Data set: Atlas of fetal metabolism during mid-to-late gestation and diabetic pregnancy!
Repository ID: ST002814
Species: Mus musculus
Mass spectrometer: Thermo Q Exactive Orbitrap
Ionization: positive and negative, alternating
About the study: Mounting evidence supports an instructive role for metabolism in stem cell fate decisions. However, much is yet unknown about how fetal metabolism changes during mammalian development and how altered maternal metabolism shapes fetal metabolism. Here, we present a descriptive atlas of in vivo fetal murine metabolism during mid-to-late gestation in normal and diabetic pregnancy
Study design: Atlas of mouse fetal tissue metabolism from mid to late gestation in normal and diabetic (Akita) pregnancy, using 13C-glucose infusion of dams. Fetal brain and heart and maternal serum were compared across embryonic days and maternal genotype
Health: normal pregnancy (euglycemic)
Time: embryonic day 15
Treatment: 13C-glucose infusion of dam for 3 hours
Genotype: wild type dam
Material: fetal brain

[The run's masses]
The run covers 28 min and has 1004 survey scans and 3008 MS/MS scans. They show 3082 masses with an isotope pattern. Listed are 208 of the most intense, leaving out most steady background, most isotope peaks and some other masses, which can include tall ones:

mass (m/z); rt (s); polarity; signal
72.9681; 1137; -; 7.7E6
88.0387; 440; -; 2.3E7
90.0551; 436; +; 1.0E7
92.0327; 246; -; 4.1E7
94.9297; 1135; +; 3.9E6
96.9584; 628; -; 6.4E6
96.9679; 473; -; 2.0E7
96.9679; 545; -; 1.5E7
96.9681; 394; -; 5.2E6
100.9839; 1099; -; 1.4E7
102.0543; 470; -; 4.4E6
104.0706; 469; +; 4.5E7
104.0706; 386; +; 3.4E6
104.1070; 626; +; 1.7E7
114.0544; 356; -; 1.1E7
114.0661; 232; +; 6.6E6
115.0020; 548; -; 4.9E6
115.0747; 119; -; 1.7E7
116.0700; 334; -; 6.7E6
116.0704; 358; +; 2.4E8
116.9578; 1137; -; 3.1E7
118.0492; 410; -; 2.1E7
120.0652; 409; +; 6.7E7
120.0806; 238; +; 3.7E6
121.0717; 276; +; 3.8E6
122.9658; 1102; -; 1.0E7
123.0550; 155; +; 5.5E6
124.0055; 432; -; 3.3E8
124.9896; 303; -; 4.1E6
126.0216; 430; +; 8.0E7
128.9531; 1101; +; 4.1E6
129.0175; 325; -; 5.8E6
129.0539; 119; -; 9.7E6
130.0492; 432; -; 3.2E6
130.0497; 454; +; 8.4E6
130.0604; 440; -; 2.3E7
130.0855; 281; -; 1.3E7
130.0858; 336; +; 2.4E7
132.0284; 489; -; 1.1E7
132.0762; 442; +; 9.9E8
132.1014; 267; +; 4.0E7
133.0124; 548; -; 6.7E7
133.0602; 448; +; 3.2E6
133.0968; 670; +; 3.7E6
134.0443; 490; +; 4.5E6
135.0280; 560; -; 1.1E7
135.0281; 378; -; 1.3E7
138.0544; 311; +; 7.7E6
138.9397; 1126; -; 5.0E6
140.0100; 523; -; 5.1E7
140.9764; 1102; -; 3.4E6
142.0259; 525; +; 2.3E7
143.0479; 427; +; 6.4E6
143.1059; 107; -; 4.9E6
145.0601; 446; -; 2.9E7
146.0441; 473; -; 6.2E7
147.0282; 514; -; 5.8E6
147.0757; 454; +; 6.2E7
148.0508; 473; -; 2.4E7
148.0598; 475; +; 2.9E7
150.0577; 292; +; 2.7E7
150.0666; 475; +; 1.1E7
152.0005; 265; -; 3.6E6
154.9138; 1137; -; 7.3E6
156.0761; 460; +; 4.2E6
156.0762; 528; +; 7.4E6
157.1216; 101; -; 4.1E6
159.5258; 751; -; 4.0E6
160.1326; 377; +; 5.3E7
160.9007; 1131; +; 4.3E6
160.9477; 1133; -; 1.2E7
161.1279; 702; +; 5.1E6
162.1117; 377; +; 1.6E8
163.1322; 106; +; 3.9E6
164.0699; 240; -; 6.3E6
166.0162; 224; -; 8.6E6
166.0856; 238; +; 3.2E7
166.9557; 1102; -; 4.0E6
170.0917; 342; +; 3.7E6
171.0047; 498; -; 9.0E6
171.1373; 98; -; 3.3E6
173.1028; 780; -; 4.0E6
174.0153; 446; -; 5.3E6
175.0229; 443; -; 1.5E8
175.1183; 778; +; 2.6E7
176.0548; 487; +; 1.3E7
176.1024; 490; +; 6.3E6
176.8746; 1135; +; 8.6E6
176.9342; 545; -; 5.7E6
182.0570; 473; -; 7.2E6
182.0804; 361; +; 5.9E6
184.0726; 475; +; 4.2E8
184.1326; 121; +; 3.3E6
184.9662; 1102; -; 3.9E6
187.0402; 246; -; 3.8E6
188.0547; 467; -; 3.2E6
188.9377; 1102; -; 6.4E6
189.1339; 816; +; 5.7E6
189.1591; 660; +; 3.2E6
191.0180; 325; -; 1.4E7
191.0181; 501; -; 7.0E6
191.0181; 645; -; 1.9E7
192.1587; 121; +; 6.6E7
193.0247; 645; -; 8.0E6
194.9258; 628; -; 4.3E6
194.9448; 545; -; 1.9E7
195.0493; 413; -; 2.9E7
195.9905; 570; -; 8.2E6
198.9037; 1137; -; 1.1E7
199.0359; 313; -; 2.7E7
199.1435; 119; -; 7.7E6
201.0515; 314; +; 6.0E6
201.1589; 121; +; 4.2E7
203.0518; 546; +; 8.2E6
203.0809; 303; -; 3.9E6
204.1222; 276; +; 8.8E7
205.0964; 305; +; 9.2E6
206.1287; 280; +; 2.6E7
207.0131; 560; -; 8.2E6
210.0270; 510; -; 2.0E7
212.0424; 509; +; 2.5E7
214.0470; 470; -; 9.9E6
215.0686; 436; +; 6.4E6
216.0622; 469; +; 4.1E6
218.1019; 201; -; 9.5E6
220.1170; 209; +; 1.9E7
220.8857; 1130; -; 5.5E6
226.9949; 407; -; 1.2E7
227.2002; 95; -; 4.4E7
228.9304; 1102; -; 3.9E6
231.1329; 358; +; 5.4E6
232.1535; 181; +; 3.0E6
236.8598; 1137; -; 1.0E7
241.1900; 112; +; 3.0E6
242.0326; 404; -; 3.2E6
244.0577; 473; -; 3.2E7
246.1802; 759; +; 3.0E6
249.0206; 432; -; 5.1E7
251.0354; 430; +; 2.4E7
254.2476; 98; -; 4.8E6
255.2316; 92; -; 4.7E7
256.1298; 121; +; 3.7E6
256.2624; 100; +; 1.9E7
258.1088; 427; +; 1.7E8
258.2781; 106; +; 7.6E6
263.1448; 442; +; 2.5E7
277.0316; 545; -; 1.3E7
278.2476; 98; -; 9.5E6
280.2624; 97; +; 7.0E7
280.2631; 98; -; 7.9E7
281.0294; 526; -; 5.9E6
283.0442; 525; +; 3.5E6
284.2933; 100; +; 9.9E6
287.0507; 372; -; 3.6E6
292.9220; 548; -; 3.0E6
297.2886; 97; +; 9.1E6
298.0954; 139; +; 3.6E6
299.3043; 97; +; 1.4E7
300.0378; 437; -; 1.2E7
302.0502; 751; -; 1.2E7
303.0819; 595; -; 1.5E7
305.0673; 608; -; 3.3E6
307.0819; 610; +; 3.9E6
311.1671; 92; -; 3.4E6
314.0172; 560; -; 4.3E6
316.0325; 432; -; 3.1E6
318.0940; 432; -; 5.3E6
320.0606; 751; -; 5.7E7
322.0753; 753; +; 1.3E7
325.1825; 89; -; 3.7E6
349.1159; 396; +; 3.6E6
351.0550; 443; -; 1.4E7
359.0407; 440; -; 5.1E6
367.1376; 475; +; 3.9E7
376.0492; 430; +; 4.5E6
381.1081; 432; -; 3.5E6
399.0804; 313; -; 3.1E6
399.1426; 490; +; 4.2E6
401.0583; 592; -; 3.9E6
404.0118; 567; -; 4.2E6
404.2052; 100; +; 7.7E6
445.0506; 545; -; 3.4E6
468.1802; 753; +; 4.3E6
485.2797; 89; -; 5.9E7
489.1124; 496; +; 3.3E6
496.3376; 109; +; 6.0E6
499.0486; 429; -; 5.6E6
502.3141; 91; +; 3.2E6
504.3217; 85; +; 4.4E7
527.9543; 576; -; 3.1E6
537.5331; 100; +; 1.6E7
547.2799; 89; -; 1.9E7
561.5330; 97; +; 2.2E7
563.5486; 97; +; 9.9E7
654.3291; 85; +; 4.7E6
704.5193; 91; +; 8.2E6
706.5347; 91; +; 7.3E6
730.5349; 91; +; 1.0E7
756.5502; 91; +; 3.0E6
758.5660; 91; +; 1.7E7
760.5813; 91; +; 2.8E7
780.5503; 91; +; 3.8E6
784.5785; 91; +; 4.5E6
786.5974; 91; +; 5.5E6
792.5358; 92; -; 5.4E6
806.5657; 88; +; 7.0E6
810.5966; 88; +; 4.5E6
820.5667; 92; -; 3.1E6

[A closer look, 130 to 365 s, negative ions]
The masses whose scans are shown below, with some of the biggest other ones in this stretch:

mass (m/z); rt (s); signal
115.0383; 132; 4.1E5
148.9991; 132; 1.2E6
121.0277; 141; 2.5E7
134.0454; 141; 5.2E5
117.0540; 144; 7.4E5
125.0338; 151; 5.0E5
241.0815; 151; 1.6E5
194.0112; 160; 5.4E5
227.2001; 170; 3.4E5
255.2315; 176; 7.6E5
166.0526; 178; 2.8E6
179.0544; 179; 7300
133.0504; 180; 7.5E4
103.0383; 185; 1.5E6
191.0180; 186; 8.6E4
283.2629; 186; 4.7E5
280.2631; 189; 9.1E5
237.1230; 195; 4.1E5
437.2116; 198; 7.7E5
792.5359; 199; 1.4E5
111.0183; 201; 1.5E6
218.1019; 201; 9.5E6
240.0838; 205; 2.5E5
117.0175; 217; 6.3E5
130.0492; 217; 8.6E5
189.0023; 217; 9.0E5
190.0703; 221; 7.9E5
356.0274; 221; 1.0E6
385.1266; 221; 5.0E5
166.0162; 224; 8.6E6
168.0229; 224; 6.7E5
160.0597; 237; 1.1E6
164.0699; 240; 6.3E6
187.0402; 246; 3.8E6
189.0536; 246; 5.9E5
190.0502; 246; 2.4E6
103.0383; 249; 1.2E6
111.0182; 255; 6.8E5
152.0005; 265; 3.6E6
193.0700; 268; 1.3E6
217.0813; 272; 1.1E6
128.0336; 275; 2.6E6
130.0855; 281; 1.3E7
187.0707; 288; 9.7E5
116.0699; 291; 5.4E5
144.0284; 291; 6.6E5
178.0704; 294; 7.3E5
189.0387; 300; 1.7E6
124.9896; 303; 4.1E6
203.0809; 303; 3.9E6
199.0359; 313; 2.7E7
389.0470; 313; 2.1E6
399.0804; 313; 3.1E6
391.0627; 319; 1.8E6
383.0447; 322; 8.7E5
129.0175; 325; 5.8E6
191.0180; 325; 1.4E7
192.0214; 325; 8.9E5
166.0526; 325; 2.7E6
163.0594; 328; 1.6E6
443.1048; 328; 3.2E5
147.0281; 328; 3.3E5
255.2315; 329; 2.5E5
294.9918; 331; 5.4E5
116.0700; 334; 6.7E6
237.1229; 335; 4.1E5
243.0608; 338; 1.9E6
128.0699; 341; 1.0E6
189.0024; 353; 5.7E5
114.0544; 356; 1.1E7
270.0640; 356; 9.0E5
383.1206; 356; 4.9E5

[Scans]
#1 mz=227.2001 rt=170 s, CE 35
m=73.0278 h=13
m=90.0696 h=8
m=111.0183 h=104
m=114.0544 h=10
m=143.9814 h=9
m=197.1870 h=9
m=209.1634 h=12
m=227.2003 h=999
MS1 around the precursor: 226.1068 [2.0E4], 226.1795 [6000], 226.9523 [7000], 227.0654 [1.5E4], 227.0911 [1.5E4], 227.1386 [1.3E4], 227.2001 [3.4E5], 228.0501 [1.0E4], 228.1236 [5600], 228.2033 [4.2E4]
Ion formula probably C14H27O2-. A better scan would help confirm this.

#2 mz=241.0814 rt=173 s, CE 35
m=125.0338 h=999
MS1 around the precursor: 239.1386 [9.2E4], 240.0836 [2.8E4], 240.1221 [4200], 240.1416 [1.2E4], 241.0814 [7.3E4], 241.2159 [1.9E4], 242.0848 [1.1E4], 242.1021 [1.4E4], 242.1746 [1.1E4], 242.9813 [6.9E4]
Ion formula probably C10H13N2O5-.
Ranked candidates for C10H14N2O5 [M-H]-:
32% Thymidine, Cc1cn(C2CC(O)C(CO)O2)c(=O)[nH]c1=O
68% not listed

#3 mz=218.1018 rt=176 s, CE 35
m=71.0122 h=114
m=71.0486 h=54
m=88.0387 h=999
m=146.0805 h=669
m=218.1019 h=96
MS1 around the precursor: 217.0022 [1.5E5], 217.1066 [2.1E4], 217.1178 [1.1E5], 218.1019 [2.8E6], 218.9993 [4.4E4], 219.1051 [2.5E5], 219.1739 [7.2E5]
[M-H]- of C9H17NO5: pantothenic acid, CC(C)(CO)C(O)C(=O)NCCC(=O)O.

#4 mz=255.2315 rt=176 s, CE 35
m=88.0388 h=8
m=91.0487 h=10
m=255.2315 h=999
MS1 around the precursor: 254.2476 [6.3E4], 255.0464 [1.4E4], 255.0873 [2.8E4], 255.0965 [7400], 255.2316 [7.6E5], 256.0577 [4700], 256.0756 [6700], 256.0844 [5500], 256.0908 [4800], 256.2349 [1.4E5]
Ion formula probably C16H31O2-. A better scan would help confirm this.

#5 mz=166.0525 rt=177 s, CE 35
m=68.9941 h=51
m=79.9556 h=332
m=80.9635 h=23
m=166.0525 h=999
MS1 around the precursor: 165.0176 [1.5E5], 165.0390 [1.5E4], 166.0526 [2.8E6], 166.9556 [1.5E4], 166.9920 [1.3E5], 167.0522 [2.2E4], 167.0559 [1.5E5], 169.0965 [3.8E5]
Reads as inorganic or metal-containing ion. A better scan would help confirm this.

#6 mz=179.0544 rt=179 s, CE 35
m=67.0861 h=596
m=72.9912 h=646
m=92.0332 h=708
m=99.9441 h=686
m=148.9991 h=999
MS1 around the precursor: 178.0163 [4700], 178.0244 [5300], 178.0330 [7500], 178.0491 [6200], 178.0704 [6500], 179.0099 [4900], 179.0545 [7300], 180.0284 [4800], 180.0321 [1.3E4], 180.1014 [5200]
Ion formula probably C6H11O6-. A better scan would help confirm this. Much of the strong signal is not assigned to this ion. The spectrum may be mixed.

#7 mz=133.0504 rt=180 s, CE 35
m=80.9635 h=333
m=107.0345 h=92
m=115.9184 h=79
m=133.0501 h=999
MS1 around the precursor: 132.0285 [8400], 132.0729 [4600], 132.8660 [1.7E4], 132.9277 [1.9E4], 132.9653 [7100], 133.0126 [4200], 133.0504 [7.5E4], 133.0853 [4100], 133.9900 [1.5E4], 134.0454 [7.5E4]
Ion formula probably C5H9O4-.

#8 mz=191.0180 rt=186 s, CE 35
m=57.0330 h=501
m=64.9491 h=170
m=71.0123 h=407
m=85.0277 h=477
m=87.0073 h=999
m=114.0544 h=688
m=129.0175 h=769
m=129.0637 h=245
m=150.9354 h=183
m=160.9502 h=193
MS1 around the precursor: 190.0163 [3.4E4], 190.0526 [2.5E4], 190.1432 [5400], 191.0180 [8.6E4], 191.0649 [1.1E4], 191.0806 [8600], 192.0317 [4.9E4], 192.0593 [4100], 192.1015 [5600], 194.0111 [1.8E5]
Likely formula C6H8O7 ([M-H]-, ion C6H7O7-). Much of the strong signal is not assigned to this ion.

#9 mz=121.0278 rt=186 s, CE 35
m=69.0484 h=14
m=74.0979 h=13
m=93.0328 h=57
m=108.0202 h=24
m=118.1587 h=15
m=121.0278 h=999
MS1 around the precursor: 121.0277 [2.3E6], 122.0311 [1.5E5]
Neutral losses: CO to 93.0328.

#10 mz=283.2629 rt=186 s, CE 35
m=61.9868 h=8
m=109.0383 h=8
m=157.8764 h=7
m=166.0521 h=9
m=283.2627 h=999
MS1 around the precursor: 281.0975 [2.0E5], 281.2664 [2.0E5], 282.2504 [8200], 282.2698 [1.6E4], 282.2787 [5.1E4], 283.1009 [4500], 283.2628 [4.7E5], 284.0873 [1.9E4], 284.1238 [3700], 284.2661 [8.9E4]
Composition C18H35O2-; not identified further.

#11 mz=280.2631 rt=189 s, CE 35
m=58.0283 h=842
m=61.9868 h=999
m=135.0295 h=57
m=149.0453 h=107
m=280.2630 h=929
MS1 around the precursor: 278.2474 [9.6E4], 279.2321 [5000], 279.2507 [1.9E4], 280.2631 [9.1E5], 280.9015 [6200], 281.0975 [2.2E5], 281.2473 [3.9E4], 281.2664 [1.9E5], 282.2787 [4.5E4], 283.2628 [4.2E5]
Composition C18H34NO-; not identified further. A better scan would help confirm this. Much of the strong signal is not assigned to this ion.

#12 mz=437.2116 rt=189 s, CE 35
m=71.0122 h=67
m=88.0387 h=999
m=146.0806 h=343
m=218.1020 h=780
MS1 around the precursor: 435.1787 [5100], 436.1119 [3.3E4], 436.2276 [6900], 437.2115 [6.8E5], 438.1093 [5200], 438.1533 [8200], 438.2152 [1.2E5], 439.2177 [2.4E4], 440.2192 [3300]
This mass peaks at the same time as that of scan 3, and the two masses fit one molecule, C9H17NO5, as [M-H]- there and [2M-H]- here. That would make the ion C18H33N2O10-.

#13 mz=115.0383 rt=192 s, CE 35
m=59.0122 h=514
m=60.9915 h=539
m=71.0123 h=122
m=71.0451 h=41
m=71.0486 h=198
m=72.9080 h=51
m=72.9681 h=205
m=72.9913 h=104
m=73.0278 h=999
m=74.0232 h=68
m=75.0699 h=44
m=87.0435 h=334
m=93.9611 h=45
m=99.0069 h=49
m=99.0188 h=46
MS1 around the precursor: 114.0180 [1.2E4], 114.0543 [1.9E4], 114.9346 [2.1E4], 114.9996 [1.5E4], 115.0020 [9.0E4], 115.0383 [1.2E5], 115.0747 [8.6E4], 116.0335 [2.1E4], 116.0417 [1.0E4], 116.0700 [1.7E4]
Neutral losses: CO to 87.0435, C2H2O to 73.0278. The spectrum may be mixed.

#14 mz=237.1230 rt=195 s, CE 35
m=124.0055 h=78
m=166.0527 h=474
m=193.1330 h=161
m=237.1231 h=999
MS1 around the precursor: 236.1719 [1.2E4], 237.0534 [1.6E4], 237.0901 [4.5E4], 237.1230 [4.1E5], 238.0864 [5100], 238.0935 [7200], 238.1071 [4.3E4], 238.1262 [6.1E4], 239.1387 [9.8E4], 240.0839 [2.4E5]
Ion formula probably C12H17N2O3-. A better scan would help confirm this.

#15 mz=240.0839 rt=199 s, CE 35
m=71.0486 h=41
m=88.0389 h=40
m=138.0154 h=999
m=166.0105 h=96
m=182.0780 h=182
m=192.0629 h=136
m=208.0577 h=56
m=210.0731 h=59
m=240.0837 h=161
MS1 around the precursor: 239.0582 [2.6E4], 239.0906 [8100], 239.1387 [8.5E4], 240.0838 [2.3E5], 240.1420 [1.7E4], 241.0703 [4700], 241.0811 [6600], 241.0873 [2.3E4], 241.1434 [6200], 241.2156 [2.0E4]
This mass peaks at the same time as that of scan 3, and the two masses fit one molecule, C9H17NO5, as [M-H]- there and [M+Na-2H]- here. So this ion is probably C9H15NNaO5-.

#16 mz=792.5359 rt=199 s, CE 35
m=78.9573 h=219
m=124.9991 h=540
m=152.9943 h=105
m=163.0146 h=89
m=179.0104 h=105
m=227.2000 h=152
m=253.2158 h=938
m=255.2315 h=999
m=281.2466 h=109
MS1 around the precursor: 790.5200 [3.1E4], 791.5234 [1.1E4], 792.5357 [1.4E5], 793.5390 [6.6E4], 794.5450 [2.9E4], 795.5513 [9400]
[M-H]- of C41H80NO11P; a weak lead is CCCCCCCCCCCCCCCC(=O)OCC(COP(=O)(O)OCCNC(=O)OCCOC)OC(=O)CCCCCCCCCCCCCCC or something close to it.
Assigned peaks:
m/z 179.0104 C5H8O5P-
m/z 253.2158 C16H29O2-
m/z 255.2315 C16H31O2-

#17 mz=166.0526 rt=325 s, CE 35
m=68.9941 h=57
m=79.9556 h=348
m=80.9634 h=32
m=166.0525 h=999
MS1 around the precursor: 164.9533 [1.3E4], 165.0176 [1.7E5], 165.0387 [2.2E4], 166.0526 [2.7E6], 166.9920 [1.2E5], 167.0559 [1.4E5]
Reads as inorganic or metal-containing ion. A better scan would help confirm this.

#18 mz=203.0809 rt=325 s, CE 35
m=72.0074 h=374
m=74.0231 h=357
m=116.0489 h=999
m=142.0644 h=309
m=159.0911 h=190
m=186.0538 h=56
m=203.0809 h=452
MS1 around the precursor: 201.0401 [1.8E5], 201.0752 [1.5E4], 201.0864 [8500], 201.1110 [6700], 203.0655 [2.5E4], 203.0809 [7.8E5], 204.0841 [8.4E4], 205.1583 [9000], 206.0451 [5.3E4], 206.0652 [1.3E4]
Ion formula probably C11H11N2O2-. This spectrum alone may not be enough to confirm it. Much of the strong signal is not assigned to this ion.

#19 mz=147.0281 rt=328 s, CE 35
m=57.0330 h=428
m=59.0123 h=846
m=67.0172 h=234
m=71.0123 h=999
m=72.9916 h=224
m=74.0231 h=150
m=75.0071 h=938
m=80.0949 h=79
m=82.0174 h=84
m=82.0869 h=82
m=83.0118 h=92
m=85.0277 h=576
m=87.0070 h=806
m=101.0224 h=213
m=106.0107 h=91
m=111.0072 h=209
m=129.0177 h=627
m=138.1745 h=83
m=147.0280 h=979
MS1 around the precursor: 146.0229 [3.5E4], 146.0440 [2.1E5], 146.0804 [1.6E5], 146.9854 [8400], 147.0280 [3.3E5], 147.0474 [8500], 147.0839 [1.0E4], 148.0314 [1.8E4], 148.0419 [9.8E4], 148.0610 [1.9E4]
Neutral losses: H2O to 129.0177, 2 H2O to 111.0072, CH2O2 to 101.0224, C2H4O2 to 87.0070.

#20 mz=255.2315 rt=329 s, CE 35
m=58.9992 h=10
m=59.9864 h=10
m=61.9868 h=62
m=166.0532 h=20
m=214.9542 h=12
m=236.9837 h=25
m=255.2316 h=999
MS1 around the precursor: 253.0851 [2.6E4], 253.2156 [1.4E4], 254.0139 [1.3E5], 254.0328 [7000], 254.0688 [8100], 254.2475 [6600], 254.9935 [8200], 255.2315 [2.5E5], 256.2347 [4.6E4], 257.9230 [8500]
Composition C16H31O2-; not identified further.

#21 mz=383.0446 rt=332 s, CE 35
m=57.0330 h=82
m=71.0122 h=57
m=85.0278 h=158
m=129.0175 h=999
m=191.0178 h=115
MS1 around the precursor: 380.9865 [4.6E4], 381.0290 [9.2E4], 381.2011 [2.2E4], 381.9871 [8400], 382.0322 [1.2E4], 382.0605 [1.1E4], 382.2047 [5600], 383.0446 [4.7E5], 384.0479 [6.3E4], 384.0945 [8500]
Composition C12H15O14-; not identified further. This ion alone may not settle the call. Much of the strong signal is not assigned to this ion.

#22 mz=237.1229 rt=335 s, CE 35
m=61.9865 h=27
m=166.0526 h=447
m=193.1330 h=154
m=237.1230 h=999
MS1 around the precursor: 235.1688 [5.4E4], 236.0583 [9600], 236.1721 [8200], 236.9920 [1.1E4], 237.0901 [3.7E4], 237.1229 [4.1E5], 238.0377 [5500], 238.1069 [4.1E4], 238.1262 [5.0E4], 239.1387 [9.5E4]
Ion formula probably C12H17N2O3-. A better scan would help confirm this.

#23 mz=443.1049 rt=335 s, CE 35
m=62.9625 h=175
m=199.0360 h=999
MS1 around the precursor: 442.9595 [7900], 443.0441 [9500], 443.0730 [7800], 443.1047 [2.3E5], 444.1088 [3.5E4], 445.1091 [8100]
Ranked ion formulas (unconfirmed): C17H23N4O6S2- 0.09.

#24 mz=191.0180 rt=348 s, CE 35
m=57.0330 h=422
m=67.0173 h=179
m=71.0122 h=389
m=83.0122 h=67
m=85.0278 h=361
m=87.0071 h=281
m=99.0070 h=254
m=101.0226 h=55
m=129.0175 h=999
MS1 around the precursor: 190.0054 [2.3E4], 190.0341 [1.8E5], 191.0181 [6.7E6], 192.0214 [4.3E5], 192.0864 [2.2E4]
Ion formula probably C6H7O7-. A better scan would help confirm this. Much of the strong signal is not assigned to this ion.

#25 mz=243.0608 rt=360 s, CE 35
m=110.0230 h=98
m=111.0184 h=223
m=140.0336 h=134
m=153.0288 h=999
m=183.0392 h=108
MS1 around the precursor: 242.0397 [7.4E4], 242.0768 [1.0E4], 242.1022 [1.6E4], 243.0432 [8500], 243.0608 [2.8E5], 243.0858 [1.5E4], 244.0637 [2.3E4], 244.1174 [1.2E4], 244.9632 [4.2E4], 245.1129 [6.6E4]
Composition C9H11N2O6-; not identified further.

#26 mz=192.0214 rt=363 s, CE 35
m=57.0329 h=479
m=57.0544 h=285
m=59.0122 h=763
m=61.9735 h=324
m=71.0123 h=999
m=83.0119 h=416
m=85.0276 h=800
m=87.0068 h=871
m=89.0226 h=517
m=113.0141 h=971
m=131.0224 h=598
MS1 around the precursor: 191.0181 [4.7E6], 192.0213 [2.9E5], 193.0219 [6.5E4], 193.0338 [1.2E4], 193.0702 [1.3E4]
Ion formula probably C6H7O7-. What was isolated is the M+1 isotope of that ion.

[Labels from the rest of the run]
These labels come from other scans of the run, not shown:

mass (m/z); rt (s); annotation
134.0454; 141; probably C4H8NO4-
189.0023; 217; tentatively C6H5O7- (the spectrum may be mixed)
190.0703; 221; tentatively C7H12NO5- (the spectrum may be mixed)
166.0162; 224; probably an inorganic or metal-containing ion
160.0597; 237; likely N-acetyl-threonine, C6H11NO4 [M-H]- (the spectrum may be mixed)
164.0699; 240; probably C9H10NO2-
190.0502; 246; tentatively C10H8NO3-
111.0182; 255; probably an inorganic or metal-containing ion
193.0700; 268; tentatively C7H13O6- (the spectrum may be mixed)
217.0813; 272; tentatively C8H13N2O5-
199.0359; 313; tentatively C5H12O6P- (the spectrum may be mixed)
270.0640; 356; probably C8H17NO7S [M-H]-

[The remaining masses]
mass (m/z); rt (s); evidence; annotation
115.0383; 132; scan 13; unknown
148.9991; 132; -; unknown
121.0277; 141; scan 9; unknown
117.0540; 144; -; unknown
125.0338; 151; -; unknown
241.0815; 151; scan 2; tentatively C10H13N2O5-
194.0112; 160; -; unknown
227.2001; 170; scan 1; tentatively C14H27O2-
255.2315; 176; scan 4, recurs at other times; tentatively C16H31O2- (perhaps background, or a peak's tail)
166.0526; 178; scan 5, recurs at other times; probably an inorganic or metal-containing ion (perhaps background, or a peak's tail)
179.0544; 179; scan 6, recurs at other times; tentatively C6H11O6- (the spectrum may be mixed) (perhaps background, or a peak's tail)
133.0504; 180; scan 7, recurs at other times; tentatively C5H9O4- (perhaps background, or a peak's tail)
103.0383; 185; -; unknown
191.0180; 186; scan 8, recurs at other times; probably C6H8O7 [M-H]- (the spectrum may be mixed) (perhaps background, or a peak's tail)
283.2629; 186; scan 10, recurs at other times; probably C18H35O2- (perhaps background, or a peak's tail)
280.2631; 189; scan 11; probably C18H34NO- (the spectrum may be mixed)
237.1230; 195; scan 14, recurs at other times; tentatively C12H17N2O3- (perhaps background, or a peak's tail)
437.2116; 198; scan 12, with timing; probably [2M-H]- of the molecule that gives 218.1019 (likely pantothenic acid)
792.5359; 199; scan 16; tentatively CCCCCCCCCCCCCCCC(=O)OCC(COP(=O)(O)OCCNC(=O)OCCOC)OC(=O)CCCCCCCCCCCCCCC or an isomer, C41H80NO11P [M-H]-
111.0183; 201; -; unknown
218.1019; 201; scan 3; likely pantothenic acid, C9H17NO5 [M-H]-
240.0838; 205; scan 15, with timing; probably [M+Na-2H]- of the molecule that gives 218.1019 (likely pantothenic acid)
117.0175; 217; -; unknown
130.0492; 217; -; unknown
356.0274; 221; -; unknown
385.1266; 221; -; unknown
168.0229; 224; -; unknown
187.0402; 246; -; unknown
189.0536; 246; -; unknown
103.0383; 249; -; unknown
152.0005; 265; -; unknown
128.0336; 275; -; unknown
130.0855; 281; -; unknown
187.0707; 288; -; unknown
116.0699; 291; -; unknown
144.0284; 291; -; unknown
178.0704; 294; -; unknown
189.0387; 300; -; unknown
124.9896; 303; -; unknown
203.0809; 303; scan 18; tentatively C11H11N2O2- (the spectrum may be mixed)
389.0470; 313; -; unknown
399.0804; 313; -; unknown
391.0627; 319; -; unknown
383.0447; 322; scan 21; probably C12H15O14- (the spectrum may be mixed)
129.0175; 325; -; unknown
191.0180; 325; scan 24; tentatively C6H7O7- (the spectrum may be mixed)
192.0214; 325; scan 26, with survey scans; probably an isotope peak of 191.0180
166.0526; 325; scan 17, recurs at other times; probably an inorganic or metal-containing ion (perhaps background, or a peak's tail)
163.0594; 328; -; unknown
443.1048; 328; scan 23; unknown
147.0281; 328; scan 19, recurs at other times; unknown (perhaps background, or a peak's tail)
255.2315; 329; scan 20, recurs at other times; probably C16H31O2- (perhaps background, or a peak's tail)
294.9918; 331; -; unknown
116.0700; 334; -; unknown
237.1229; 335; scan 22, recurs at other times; tentatively C12H17N2O3- (perhaps background, or a peak's tail)
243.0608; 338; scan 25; probably C9H11N2O6-
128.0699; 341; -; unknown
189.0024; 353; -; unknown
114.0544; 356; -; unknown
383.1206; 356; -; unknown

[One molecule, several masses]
- At 201 s, 3 masses probably come from one molecule, likely pantothenic acid (C9H17NO5): 218.1019 [M-H]-, 240.0838 [M+Na-2H]- and 437.2116 [2M-H]-.